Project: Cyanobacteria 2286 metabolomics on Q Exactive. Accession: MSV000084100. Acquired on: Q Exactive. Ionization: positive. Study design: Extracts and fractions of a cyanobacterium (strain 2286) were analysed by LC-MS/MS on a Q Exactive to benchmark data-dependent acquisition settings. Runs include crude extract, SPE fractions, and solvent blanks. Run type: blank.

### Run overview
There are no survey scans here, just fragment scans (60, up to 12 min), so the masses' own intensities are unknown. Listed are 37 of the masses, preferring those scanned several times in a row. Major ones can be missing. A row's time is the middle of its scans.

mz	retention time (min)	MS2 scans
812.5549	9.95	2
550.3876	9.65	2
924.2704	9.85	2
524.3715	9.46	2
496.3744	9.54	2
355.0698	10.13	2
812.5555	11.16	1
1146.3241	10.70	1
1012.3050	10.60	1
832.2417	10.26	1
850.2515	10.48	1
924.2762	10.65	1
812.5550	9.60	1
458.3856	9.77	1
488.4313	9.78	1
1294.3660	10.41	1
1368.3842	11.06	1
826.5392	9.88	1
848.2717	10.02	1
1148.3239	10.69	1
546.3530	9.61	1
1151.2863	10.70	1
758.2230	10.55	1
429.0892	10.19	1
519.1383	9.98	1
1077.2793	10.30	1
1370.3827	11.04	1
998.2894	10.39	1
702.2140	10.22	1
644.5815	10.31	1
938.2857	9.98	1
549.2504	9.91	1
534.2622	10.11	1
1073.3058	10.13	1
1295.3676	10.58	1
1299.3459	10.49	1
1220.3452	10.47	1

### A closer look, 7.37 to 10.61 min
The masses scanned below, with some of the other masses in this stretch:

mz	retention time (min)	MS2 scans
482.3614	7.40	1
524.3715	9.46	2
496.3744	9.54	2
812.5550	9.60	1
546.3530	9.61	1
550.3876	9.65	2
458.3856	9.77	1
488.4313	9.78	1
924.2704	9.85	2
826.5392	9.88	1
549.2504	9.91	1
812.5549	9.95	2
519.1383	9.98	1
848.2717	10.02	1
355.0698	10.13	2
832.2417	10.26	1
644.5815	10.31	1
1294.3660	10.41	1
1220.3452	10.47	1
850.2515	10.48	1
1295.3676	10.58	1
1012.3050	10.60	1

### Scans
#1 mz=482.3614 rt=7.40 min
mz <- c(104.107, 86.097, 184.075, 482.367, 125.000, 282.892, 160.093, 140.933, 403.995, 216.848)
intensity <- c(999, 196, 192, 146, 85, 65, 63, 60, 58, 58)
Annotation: Likely the lipid LPC O-16:0 (C24H52NO6P, [M+H]+). Estimated probability 0.82.
Peak assignments: 86.097 C5H12N+; 104.107 C5H14NO+; 125.000 C2H6O4P+; 184.075 C5H15NO4P+; 482.367 C24H53NO6P+ (precursor)

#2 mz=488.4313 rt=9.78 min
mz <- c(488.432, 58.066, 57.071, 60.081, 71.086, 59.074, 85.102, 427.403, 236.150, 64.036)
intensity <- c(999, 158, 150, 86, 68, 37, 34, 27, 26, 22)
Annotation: Best ion formula, uncertain: C28H58NO5+. Estimated probability 0.50.
Peak assignments: 57.071 C4H9+; 58.066 C3H8N+; 60.081 C3H10N+; 71.086 C5H11+; 85.102 C6H13+; 236.150 C10H22NO5+; 488.432 C28H58NO5+ (precursor)

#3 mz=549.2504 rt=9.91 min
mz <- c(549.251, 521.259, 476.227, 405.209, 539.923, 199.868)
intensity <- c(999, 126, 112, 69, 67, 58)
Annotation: Best ion formula, uncertain: C33H33N4O4+. This ion alone may not settle the call.

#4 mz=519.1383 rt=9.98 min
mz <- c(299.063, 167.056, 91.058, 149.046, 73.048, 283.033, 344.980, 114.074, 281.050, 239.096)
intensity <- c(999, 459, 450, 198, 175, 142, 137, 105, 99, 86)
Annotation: Likely siloxane background ion. Estimated probability 0.95.

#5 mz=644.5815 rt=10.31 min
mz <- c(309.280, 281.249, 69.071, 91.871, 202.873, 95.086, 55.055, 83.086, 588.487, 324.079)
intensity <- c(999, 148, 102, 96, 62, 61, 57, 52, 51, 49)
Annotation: Formula candidates: C38H78NO6+, score 0.87. The first would be C38H74O6 as [M+NH4]+. If C38H78NO6+: assigned ions: 309.280 C20H37O2+, 281.249 C18H33O2+, 95.086 C7H11+, 83.086 C6H11+, 69.071 C5H9+, 55.055 C4H7+.

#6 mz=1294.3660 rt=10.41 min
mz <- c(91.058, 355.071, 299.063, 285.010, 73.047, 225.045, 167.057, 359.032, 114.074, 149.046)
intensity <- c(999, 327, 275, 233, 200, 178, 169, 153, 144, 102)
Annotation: Likely siloxane background ion. Estimated probability 0.95.

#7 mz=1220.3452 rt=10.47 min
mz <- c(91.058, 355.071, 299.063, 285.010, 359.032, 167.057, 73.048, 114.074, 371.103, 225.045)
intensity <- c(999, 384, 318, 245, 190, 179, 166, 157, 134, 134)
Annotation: Likely siloxane background ion. Estimated probability 0.95.

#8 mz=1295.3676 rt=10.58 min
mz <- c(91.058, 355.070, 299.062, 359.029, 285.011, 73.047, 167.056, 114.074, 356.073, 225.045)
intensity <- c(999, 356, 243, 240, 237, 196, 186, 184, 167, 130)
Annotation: Likely siloxane background ion. Estimated probability 0.95.

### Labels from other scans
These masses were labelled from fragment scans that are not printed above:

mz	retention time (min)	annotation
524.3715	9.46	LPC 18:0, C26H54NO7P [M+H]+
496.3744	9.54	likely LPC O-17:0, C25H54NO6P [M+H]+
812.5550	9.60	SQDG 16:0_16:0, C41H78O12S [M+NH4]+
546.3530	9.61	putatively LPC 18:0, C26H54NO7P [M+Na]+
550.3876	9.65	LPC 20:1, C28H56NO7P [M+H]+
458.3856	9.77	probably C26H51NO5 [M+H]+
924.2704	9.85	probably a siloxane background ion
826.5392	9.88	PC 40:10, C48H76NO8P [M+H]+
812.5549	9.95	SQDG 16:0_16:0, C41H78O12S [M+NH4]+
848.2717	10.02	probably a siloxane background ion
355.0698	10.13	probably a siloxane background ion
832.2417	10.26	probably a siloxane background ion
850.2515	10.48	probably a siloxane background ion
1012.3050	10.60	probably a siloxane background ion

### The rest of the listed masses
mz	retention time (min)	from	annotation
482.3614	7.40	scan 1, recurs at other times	likely LPC O-16:0, C24H52NO6P [M+H]+ (perhaps background, or a peak's tail)
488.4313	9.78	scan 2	tentatively C28H58NO5+
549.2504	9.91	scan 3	tentatively C33H33N4O4+
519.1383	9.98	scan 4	probably a siloxane background ion
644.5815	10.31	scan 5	unassigned
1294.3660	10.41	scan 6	probably a siloxane background ion
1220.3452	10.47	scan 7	probably a siloxane background ion
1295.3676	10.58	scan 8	probably a siloxane background ion